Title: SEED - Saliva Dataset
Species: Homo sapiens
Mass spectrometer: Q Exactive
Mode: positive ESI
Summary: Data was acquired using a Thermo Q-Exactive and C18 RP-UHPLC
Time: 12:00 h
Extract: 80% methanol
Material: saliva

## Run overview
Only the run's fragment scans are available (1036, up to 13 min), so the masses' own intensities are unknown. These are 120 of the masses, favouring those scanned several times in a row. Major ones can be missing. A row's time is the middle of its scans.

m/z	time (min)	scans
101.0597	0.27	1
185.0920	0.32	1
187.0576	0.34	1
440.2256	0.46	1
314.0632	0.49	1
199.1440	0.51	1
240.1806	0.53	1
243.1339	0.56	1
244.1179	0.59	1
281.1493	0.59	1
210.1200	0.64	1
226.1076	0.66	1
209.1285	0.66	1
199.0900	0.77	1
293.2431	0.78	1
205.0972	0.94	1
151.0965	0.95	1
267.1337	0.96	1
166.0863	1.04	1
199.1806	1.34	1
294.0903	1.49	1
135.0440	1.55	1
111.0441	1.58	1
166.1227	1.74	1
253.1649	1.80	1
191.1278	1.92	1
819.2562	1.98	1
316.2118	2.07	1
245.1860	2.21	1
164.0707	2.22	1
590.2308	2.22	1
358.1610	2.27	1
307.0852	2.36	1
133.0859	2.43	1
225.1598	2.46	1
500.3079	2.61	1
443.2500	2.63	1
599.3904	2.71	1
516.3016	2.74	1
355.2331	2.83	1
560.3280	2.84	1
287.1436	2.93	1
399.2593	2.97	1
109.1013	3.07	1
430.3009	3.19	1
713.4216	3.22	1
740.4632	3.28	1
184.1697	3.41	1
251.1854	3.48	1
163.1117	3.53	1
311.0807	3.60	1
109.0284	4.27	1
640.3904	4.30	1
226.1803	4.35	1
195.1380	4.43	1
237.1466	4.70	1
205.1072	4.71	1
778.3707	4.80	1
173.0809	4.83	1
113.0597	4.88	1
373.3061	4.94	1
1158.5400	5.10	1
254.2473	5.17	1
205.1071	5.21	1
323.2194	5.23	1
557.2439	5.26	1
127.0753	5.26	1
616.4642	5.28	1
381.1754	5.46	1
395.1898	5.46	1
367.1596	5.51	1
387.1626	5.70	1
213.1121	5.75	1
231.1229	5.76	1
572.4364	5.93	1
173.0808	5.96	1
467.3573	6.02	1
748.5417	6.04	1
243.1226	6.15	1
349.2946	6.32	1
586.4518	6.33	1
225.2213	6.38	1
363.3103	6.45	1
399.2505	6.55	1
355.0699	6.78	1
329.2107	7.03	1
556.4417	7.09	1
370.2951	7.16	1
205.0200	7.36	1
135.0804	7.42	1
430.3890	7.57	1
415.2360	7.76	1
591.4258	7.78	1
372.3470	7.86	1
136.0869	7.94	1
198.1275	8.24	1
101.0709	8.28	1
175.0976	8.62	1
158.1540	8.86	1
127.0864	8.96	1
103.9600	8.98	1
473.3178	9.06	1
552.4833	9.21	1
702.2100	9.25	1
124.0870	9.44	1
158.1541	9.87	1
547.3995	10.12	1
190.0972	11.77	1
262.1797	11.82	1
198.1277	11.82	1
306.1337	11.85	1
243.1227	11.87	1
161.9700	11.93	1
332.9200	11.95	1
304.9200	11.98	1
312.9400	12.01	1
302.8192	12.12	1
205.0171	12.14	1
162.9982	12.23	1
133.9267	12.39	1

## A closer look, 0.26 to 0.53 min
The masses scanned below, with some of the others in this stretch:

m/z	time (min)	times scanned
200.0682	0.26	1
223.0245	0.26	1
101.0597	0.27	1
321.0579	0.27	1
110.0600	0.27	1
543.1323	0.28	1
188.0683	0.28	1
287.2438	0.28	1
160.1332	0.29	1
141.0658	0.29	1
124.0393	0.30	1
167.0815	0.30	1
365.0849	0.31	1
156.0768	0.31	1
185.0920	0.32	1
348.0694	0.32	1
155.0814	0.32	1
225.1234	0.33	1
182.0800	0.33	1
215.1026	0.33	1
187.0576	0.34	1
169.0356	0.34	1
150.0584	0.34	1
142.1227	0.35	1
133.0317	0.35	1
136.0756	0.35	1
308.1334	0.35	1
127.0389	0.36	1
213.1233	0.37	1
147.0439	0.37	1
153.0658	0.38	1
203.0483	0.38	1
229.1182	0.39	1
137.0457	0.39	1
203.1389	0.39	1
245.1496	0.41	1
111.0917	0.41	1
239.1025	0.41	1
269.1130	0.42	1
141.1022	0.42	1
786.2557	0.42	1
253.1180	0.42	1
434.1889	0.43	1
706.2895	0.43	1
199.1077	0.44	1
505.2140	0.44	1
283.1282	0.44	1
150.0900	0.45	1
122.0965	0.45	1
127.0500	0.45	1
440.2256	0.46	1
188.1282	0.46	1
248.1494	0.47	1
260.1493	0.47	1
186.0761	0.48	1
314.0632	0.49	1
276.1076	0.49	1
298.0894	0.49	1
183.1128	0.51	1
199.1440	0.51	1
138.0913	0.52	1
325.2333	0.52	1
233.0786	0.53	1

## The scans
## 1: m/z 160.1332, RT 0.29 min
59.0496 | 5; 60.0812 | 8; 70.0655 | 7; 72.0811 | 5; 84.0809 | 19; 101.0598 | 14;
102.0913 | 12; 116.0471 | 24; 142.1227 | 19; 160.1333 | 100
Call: The ion is C8H18NO2+.
Peak assignments:
- 59.0496: C3H7O+
- 60.0812: C3H10N+
- 70.0655: C4H8N+ (loss of C4H10O2)
- 72.0811: C4H10N+ (loss of C4H8O2)
- 84.0809: C5H10N+ (loss of C3H8O2)
- 101.0598: C5H9O2+ (loss of C3H9N)
- 102.0913: C5H12NO+ (loss of C3H6O)
- 142.1227: C8H16NO+ (loss of H2O)
- 160.1333: C8H18NO2+ (precursor)

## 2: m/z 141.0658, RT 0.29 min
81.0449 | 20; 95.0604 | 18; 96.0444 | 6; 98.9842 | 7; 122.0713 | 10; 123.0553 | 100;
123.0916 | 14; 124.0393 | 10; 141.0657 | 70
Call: Tentatively imidazole propionate, O=C(O)CCc1c[nH]cn1 (C6H8N2O2, [M+H]+).
Peak assignments:
- 81.0449: C4H5N2+ (loss of C2H4O2)
- 95.0604: C5H7N2+ (loss of CH2O2)
- 96.0444: C5H6NO+ (loss of CH3NO)
- 123.0553: C6H7N2O+ (loss of H2O)
- 124.0393: C6H6NO2+ (loss of NH3)
- 141.0657: C6H9N2O2+ (precursor)
Candidates for C6H8N2O2 [M+H]+, with the chance of each:
- imidazole propionate, O=C(O)CCc1c[nH]cn1 (0.67)
- 2-(2-methylimidazol-2-yl)acetic acid, CC1(CC(=O)O)N=CC=N1 (0.16)
- 2-(1,2-dihydropyrazin-2-yl)acetic acid, O=C(O)CC1C=NC=CN1 (0.08)
- 2-(1,2-dihydropyrimidin-2-yl)acetic acid, O=C(O)CC1N=CC=CN1 (0.05)
- something else (0.04)

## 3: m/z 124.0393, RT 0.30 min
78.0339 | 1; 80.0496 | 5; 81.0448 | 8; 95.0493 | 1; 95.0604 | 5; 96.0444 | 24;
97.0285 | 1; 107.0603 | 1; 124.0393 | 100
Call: Comes out with scan 2, and together they fit one molecule, C6H8N2O2, as [M+H]+ there and [M+H-NH3]+ here. The ion is then C6H6NO2+.
Peak assignments:
- 78.0339: C5H4N+ (loss of CH2O2)
- 80.0496: C5H6N+ (loss of CO2)
- 96.0444: C5H6NO+ (loss of CO)
- 97.0285: C5H5O2+ (loss of HCN)
- 124.0393: C6H6NO2+ (precursor)
Candidates for C6H5NO2 [M+H]+, with the chance of each:
- 5-iminocyclohex-3-ene-1,2-dione, N=C1C=CC(=O)C(=O)C1 (0.06)
- 6-iminocyclohex-3-ene-1,2-dione, N=C1CC=CC(=O)C1=O (0.06)
- something else (0.88)

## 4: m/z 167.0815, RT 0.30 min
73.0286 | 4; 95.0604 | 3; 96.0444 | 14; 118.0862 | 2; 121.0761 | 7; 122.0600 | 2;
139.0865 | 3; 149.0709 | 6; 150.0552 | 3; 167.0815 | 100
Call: The ion is C8H11N2O2+.
Peak assignments:
- 73.0286: C3H5O2+ (loss of C5H6N2)
- 95.0604: C5H7N2+ (loss of C3H4O2)
- 96.0444: C5H6NO+ (loss of C3H5NO)
- 121.0761: C7H9N2+ (loss of CH2O2)
- 122.0600: C7H8NO+ (loss of CH3NO)
- 139.0865: C7H11N2O+ (loss of CO)
- 149.0709: C8H9N2O+ (loss of H2O)
- 150.0552: C8H8NO2+ (loss of NH3)
- 167.0815: C8H11N2O2+ (precursor)

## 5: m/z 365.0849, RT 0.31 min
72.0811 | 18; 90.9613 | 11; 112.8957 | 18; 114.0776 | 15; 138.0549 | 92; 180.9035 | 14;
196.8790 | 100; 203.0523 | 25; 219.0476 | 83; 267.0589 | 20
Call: Fragments with one fitting formula: 138.0549 C7H8NO2+, 72.0811 C4H10N+.

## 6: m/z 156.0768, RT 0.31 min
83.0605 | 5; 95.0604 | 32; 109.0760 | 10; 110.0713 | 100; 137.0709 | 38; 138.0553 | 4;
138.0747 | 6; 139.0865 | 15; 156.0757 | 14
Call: [M+H]+ of C6H9N3O2, probably histidine, NC(Cc1c[nH]cn1)C(=O)O. Class: Carboxylic acids and derivatives.
Peak assignments:
- 83.0605: C4H7N2+ (piece *Cc1c[nH]cn1)
- 95.0604: C5H7N2+ (loss of CH3NO2)
- 110.0713: C5H8N3+ histidine immonium
- 156.0757: C6H10N3O2+ (precursor)
Candidates for C6H9N3O2 [M+H]+, with the chance of each:
- histidine, NC(Cc1c[nH]cn1)C(=O)O (0.83)
- something else (0.17)

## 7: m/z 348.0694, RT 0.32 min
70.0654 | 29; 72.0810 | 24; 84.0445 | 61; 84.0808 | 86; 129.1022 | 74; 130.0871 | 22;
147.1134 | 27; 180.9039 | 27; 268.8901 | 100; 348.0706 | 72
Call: Ion formula probably C10H15N5O7P+. This scan alone may not settle the call.
Peak assignments:
- 70.0654: C4H8N+
- 72.0810: C4H10N+
- 84.0445: C4H6NO+
- 84.0808: C5H10N+
- 129.1022: C6H13N2O+
- 130.0871: C6H12NO2+
- 348.0706: C10H15N5O7P+ (precursor)

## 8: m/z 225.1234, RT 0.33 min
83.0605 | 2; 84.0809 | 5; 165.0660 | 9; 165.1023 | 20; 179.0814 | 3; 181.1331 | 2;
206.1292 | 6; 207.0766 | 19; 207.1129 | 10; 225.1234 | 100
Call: C11H17N2O3+; most likely C11H16N2O3 as [M+H]+. No structure assigned.
Peak assignments:
- 83.0605: C4H7N2+
- 84.0809: C5H10N+
- 165.0660: C8H9N2O2+ (loss of C3H8O)
- 165.1023: C9H13N2O+ (loss of C2H4O2)
- 179.0814: C9H11N2O2+ (loss of C2H6O)
- 181.1331: C10H17N2O+ (loss of CO2)
- 207.1129: C11H15N2O2+ (loss of H2O)
- 225.1234: C11H17N2O3+ (precursor)

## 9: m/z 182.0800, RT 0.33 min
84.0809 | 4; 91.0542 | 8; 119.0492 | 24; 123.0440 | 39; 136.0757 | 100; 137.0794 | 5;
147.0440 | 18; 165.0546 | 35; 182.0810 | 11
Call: Precursor loses NH3 to 165.0546, H2O + NH3 to 147.0440, CH2O2 to 136.0757. Fragments with one fitting formula: 136.0757 C8H10NO+, 123.0440 C7H7O2+, 91.0542 C7H7+. Often a marker: 136.0757 (tyrosine immonium); isomers are possible.

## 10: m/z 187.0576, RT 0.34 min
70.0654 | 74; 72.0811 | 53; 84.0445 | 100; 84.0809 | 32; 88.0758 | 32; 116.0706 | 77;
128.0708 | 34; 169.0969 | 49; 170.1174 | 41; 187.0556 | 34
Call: Fragments with one fitting formula: 84.0445 C4H6NO+. Often a marker: 84.0445 (glutamate or glutamine fragment); isomers are possible.

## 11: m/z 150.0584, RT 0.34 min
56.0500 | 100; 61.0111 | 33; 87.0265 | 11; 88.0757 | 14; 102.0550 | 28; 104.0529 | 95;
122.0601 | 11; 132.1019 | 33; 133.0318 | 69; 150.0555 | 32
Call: C5H11NO2S, [M+H]+: Methionine or an isomer (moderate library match). CSCCC(N)C(=O)O. Class: Organic acids and derivatives > Carboxylic acids and derivatives.
Peak assignments:
- 56.0500: C3H6N+ (loss of C2H6O2S)
- 61.0111: C2H5S+ (loss of C3H7NO2)
- 87.0265: C4H7S+ (loss of CH5NO2)
- 102.0550: C4H8NO2+ (loss of CH4S)
- 104.0529: C4H10NS+ (loss of CH2O2)
- 133.0318: C5H9O2S+ (loss of NH3)

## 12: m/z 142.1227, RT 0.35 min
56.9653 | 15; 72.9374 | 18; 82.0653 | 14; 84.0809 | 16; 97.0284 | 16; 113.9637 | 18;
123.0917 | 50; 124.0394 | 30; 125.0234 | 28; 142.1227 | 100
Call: Ion formula probably C8H16NO+.

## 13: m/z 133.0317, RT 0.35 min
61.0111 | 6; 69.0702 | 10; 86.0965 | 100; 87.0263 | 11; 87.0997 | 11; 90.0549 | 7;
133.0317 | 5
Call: Comes out with scan 11, and the two masses fit one molecule, C5H11NO2S, as [M+H]+ there and [M+H-NH3]+ here. Going by this scan only: Precursor loses CH2O2 to 87.0263. Fragments with one fitting formula: 69.0702 C5H9+.

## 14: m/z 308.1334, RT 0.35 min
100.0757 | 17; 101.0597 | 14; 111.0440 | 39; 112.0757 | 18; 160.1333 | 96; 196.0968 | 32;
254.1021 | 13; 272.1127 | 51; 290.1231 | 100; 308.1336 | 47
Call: C12H22NO8+; most likely C12H21NO8 as [M+H]+. No structure assigned. This scan alone may not settle the call.
Peak assignments:
- 100.0757: C5H10NO+
- 101.0597: C5H9O2+
- 111.0440: C6H7O2+
- 112.0757: C6H10NO+
- 160.1333: C8H18NO2+
- 196.0968: C10H14NO3+
- 254.1021: C12H16NO5+ (loss of 3 H2O)
- 272.1127: C12H18NO6+ (loss of 2 H2O)
- 290.1231: C12H20NO7+ (loss of H2O)
- 308.1336: C12H22NO8+ (precursor)

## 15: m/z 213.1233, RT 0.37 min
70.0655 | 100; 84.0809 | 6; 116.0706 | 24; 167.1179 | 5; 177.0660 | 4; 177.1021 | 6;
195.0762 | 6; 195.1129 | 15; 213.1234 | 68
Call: [M+H]+ of C10H16N2O3; probably Pro-Pro, O=C(O)C1CCCN1C(=O)C1CCCN1 or a near isomer.
Peak assignments:
- 70.0655: C4H8N+
- 84.0809: C5H10N+
- 116.0706: C5H10NO2+ (loss of C5H7NO)
- 167.1179: C9H15N2O+ (loss of CH2O2)
- 177.1021: C10H13N2O+ (loss of 2 H2O)
- 195.1129: C10H15N2O2+ (loss of H2O)
- 213.1234: C10H17N2O3+ (precursor)

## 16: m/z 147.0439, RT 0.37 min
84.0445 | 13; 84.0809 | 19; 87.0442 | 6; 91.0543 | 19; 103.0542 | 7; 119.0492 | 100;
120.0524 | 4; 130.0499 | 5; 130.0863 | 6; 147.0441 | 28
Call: Precursor loses CO to 119.0492. Fragments with one fitting formula: 103.0542 C8H7+, 91.0543 C7H7+, 84.0809 C5H10N+, 84.0445 C4H6NO+. Often a marker: 91.0543 (benzyl or tropylium), 84.0809 (lysine or pipecolate immonium); isomers are possible.

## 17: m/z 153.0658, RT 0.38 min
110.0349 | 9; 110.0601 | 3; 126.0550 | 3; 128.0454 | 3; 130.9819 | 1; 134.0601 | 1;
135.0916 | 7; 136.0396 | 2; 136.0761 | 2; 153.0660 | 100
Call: The ion is C7H9N2O2+.

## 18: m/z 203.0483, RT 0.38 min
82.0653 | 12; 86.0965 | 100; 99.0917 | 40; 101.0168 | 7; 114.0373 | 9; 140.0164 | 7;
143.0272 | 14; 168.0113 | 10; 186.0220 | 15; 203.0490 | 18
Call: Precursor loses NH3 to 186.0220, C2H4O2 to 143.0272. Fragments with one fitting formula: 99.0917 C5H11N2+, 82.0653 C5H8N+.

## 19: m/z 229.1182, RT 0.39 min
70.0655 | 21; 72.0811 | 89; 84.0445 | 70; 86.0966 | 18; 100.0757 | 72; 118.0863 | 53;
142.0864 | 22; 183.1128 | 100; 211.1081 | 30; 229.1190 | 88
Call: The ion is C10H17N2O4+. Class: Carboxylic acids and derivatives.
Peak assignments:
- 70.0655: C4H8N+
- 72.0811: C4H10N+
- 84.0445: C4H6NO+
- 86.0966: C5H12N+
- 100.0757: C5H10NO+
- 118.0863: C5H12NO2+
- 142.0864: C7H12NO2+ (loss of C3H5NO2)
- 183.1128: C9H15N2O2+ (loss of CH2O2)
- 211.1081: C10H15N2O3+ (loss of H2O)
- 229.1190: C10H17N2O4+ (precursor)

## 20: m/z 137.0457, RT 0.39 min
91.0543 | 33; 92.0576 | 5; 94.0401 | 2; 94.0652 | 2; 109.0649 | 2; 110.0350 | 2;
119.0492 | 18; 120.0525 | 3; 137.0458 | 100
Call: The ion is C5H5N4O+.

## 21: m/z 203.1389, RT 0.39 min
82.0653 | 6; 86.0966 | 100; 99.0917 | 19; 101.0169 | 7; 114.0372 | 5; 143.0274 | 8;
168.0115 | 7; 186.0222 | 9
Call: C9H19N2O3+; most likely C9H18N2O3 as [M+H]+. No structure assigned. Class: Carboxylic acids and derivatives.
Peak assignments:
- 82.0653: C5H8N+
- 86.0966: C5H12N+
- 99.0917: C5H11N2+
Candidates for C9H18N2O3 [M+H]+, with the chance of each:
- Leu-ala, CC(C)CC(N)C(=O)NC(C)C(=O)O (0.13)
- Ala-Ile, CCC(C)C(NC(=O)C(C)N)C(=O)O (0.06)
- H-ile-ala-oh, CCC(C)C(N)C(=O)NC(C)C(=O)O (0.03)
- something else (0.78)

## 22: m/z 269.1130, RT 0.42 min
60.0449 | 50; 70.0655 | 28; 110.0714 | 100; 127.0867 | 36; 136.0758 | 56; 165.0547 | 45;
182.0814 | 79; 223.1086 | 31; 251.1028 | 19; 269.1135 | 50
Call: Tentatively Ser-Tyr, NC(CO)C(=O)NC(Cc1ccc(O)cc1)C(=O)O or a related isomer (C12H16N2O5, [M+H]+). Class: Carboxylic acids and derivatives.
Peak assignments:
- 60.0449: C2H6NO+
- 70.0655: C4H8N+
- 127.0867: C6H11N2O+
- 136.0758: C8H10NO+
- 165.0547: C9H9O3+
- 182.0814: C9H12NO3+ (loss of C3H5NO2)
- 223.1086: C11H15N2O3+ (loss of CH2O2)
- 251.1028: C12H15N2O4+ (loss of H2O)
- 269.1135: C12H17N2O5+ (precursor)

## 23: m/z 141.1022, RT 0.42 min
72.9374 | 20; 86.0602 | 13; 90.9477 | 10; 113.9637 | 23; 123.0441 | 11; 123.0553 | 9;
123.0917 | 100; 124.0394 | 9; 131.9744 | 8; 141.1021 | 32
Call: C7H13N2O+; most likely C7H12N2O as [M+H]+. No structure assigned.
Peak assignments:
- 86.0602: C4H8NO+ (loss of C3H5N)
- 123.0917: C7H11N2+ (loss of H2O)
- 141.1021: C7H13N2O+ (precursor)

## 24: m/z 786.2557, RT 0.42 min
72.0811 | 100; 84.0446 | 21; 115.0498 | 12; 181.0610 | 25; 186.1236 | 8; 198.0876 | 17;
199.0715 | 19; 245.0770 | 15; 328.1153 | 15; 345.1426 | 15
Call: Fragments with one fitting formula: 115.0498 C4H7N2O2+, 84.0446 C4H6NO+, 72.0811 C4H10N+. Often a marker: 84.0446 (glutamate or glutamine fragment); isomers are possible.

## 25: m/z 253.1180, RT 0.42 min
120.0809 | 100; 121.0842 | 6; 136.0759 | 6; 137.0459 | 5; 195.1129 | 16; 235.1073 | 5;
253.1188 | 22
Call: [M+H]+ of C12H16N2O4; probably H-Phe-Ser-OH, NC(Cc1ccccc1)C(=O)NC(CO)C(=O)O or a near isomer. Class: Carboxylic acids and derivatives.
Peak assignments:
- 120.0809: C8H10N+
- 136.0759: C8H10NO+
- 195.1129: C10H15N2O2+ (loss of C2H2O2)
- 235.1073: C12H15N2O3+ (loss of H2O)
- 253.1188: C12H17N2O4+ (precursor)

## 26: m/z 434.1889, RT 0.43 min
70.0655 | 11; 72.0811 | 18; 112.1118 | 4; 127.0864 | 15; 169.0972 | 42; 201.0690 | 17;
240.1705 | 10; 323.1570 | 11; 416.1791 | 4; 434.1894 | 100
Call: C17H32N5O4S2+; most likely C17H31N5O4S2 as [M+H]+. No structure assigned. Class: Carboxylic acids and derivatives.
Peak assignments:
- 70.0655: C4H8N+
- 72.0811: C4H10N+
- 112.1118: C7H14N+
- 127.0864: C6H11N2O+
- 169.0972: C8H13N2O2+
- 201.0690: C8H13N2O2S+
- 240.1705: C12H22N3O2+
- 323.1570: C12H27N4O2S2+
- 416.1791: C17H30N5O3S2+ (loss of H2O)
- 434.1894: C17H32N5O4S2+ (precursor)

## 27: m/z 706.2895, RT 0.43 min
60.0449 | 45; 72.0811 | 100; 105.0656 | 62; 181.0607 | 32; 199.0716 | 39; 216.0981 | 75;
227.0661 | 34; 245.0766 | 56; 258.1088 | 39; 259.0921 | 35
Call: The ion is C27H44N7O15+.
Peak assignments:
- 60.0449: C2H6NO+
- 72.0811: C4H10N+
- 105.0656: C3H9N2O2+
- 181.0607: C8H9N2O3+
- 199.0716: C8H11N2O4+
- 216.0981: C8H14N3O4+
- 227.0661: C9H11N2O5+
- 245.0766: C9H13N2O6+
- 258.1088: C10H16N3O5+
- 259.0921: C10H15N2O6+

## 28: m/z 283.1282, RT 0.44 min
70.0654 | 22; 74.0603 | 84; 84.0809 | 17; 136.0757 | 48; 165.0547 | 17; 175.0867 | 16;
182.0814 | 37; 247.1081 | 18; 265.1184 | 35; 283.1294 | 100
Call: [M+H]+ of C13H18N2O5; probably Thr-Tyr, CC(O)C(N)C(=O)NC(Cc1ccc(O)cc1)C(=O)O or a near isomer. Class: Carboxylic acids and derivatives.
Peak assignments:
- 70.0654: C4H8N+
- 74.0603: C3H8NO+
- 84.0809: C5H10N+
- 136.0757: C8H10NO+
- 165.0547: C9H9O3+
- 175.0867: C10H11N2O+
- 182.0814: C9H12NO3+
- 247.1081: C13H15N2O3+ (loss of 2 H2O)
- 265.1184: C13H17N2O4+ (loss of H2O)
- 283.1294: C13H19N2O5+ (precursor)

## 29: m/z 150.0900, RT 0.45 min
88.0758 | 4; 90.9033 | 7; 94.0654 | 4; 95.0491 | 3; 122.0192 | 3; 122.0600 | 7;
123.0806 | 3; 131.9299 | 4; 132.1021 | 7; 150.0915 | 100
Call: C9H12NO+; most likely C9H11NO as [M+H]+. No structure assigned.
Peak assignments:
- 94.0654: C6H8N+ (loss of C3H4O)
- 95.0491: C6H7O+ (loss of C3H5N)
- 122.0600: C7H8NO+ (loss of C2H4)
- 123.0806: C8H11O+ (loss of HCN)
- 150.0915: C9H12NO+ (precursor)

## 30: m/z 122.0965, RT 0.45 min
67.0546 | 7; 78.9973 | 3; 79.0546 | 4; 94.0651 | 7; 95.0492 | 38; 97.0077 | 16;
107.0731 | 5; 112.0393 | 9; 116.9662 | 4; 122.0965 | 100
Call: Ion formula probably C8H12N+.

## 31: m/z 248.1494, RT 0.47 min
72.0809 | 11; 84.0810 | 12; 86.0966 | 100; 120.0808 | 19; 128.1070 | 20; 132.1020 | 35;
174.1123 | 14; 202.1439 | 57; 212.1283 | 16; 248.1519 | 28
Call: C11H22NO5+; most likely C11H21NO5 as [M+H]+. No structure assigned. Class: Carboxylic acids and derivatives.
Peak assignments:
- 72.0809: C4H10N+
- 84.0810: C5H10N+
- 86.0966: C5H12N+
- 120.0808: C8H10N+
- 128.1070: C7H14NO+
- 132.1020: C6H14NO2+
- 174.1123: C8H16NO3+ (loss of C3H6O2)
- 202.1439: C10H20NO3+ (loss of CH2O2)
- 212.1283: C11H18NO3+ (loss of 2 H2O)
- 248.1519: C11H22NO5+ (precursor)

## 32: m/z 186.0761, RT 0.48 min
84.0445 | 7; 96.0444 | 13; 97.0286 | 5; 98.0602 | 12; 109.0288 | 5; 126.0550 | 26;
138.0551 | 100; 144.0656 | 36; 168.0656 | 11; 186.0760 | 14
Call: The ion is C8H12NO4+. Class: Organooxygen compounds.
Peak assignments:
- 84.0445: C4H6NO+
- 96.0444: C5H6NO+ (loss of C3H6O3)
- 97.0286: C5H5O2+ (loss of C3H7NO2)
- 98.0602: C5H8NO+ (loss of C3H4O3)
- 109.0288: C6H5O2+ (loss of C2H7NO2)
- 126.0550: C6H8NO2+ (loss of C2H4O2)
- 138.0551: C7H8NO2+ (loss of CH4O2)
- 144.0656: C6H10NO3+ (loss of C2H2O)
- 168.0656: C8H10NO3+ (loss of H2O)
- 186.0760: C8H12NO4+ (precursor)

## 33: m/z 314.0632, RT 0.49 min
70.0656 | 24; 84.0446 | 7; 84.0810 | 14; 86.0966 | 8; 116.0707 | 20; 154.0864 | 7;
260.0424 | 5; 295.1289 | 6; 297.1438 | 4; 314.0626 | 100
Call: The ion is C11H17KNO7+. Another ion of the same compound would help confirm this.
Peak assignments:
- 70.0656: C4H8N+
- 84.0446: C4H6NO+
- 84.0810: C5H10N+
- 86.0966: C5H12N+
- 116.0707: C5H10NO2+
- 154.0864: C8H12NO2+
- 314.0626: C11H17KNO7+ (precursor)

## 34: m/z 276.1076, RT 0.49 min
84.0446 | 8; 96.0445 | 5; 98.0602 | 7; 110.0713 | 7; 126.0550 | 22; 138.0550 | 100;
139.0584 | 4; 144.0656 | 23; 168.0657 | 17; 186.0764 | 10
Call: The ion is C11H18NO7+.
Peak assignments:
- 84.0446: C4H6NO+
- 96.0445: C5H6NO+
- 98.0602: C5H8NO+
- 126.0550: C6H8NO2+
- 138.0550: C7H8NO2+
- 144.0656: C6H10NO3+
- 168.0657: C8H10NO3+
- 186.0764: C8H12NO4+ (loss of C3H6O3)

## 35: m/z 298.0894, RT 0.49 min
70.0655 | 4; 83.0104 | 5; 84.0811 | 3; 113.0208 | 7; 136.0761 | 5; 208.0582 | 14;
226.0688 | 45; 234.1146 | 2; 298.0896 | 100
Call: Level 3: related to the [M+Na]+ ion of N-Acetylmuramic Acid, CC(O)=NC1C(O)OC(CO)C(O)C1OC(C)C(=O)O, with -H2O (-18.0106 Da). Ion formula C11H17NNaO7+. Treat the relationship as a lead only.
Peak assignments:
- 70.0655: C4H8N+
- 83.0104: C2H4NaO2+
- 113.0208: C3H6NaO3+
- 208.0582: C8H11NNaO4+ (loss of C3H6O3)
- 226.0688: C8H13NNaO5+ (loss of C3H4O2)
- 298.0896: C11H17NNaO7+ (precursor)

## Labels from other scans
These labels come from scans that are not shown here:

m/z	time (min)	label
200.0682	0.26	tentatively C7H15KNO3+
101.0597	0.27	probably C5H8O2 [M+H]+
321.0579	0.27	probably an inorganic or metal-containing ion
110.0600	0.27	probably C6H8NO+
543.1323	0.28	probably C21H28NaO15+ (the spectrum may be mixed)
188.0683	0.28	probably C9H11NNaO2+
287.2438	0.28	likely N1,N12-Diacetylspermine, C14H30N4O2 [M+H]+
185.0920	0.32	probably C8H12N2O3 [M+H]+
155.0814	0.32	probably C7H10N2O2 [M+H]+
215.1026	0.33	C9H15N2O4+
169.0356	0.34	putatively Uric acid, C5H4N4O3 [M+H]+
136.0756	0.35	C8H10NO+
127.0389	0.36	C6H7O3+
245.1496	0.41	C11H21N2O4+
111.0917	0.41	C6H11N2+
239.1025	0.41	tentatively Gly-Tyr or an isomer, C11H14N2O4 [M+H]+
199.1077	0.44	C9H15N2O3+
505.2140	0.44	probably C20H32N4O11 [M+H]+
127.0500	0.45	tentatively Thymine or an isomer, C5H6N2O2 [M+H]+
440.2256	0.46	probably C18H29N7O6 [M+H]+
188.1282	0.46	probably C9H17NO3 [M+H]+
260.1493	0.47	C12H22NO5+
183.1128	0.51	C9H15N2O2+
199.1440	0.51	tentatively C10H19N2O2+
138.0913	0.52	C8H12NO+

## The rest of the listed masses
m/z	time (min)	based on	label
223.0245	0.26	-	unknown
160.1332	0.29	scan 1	C8H18NO2+
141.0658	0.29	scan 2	tentatively imidazole propionate, C6H8N2O2 [M+H]+
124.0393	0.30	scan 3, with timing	probably [M+H-NH3]+ of the molecule that gives 141.0658 (tentatively imidazole propionate)
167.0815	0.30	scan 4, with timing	probably [M+H-H2O]+ of the molecule that gives 185.0920 (C8H12N2O3)
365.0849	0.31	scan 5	unknown
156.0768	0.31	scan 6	likely histidine, C6H9N3O2 [M+H]+
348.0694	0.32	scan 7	tentatively C10H15N5O7P+
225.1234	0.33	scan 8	probably C11H16N2O3 [M+H]+
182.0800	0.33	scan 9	unknown
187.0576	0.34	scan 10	unknown
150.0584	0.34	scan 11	tentatively Methionine or an isomer, C5H11NO2S [M+H]+
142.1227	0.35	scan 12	tentatively C8H16NO+
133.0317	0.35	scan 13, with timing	probably [M+H-NH3]+ of the molecule that gives 150.0584 (tentatively Methionine or an isomer)
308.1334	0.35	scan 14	probably C12H21NO8 [M+H]+
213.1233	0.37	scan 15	likely Pro-Pro or an isomer, C10H16N2O3 [M+H]+
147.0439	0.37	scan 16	unknown
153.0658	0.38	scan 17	probably C7H9N2O2+
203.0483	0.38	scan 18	unknown
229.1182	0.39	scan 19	C10H17N2O4+
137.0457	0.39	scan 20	probably C5H5N4O+
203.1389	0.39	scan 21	probably C9H18N2O3 [M+H]+
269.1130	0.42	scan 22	tentatively Ser-Tyr or an isomer, C12H16N2O5 [M+H]+
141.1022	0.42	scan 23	probably C7H12N2O [M+H]+
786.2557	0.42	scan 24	unknown
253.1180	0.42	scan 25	likely H-Phe-Ser-OH or an isomer, C12H16N2O4 [M+H]+
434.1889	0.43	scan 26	probably C17H31N5O4S2 [M+H]+
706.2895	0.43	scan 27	C27H44N7O15+
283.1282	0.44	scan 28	likely Thr-Tyr or an isomer, C13H18N2O5 [M+H]+
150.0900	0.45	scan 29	probably C9H11NO [M+H]+
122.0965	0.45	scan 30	tentatively C8H12N+
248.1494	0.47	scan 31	probably C11H21NO5 [M+H]+
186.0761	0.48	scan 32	C8H12NO4+
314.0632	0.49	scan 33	probably C11H17KNO7+
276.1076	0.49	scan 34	C11H18NO7+
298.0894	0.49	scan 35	C11H17NNaO7+
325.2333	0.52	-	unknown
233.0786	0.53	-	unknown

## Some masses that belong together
- At 0.29 min, 2 masses probably come from one molecule, tentatively imidazole propionate (C6H8N2O2): 141.0658 [M+H]+ and 124.0393 [M+H-NH3]+.
- At 0.32 min, 2 masses probably come from one molecule, C8H12N2O3: 185.0920 [M+H]+ and 167.0815 [M+H-H2O]+.
- At 0.34 min, 2 masses probably come from one molecule, tentatively Methionine or an isomer (C5H11NO2S): 150.0584 [M+H]+ and 133.0317 [M+H-NH3]+.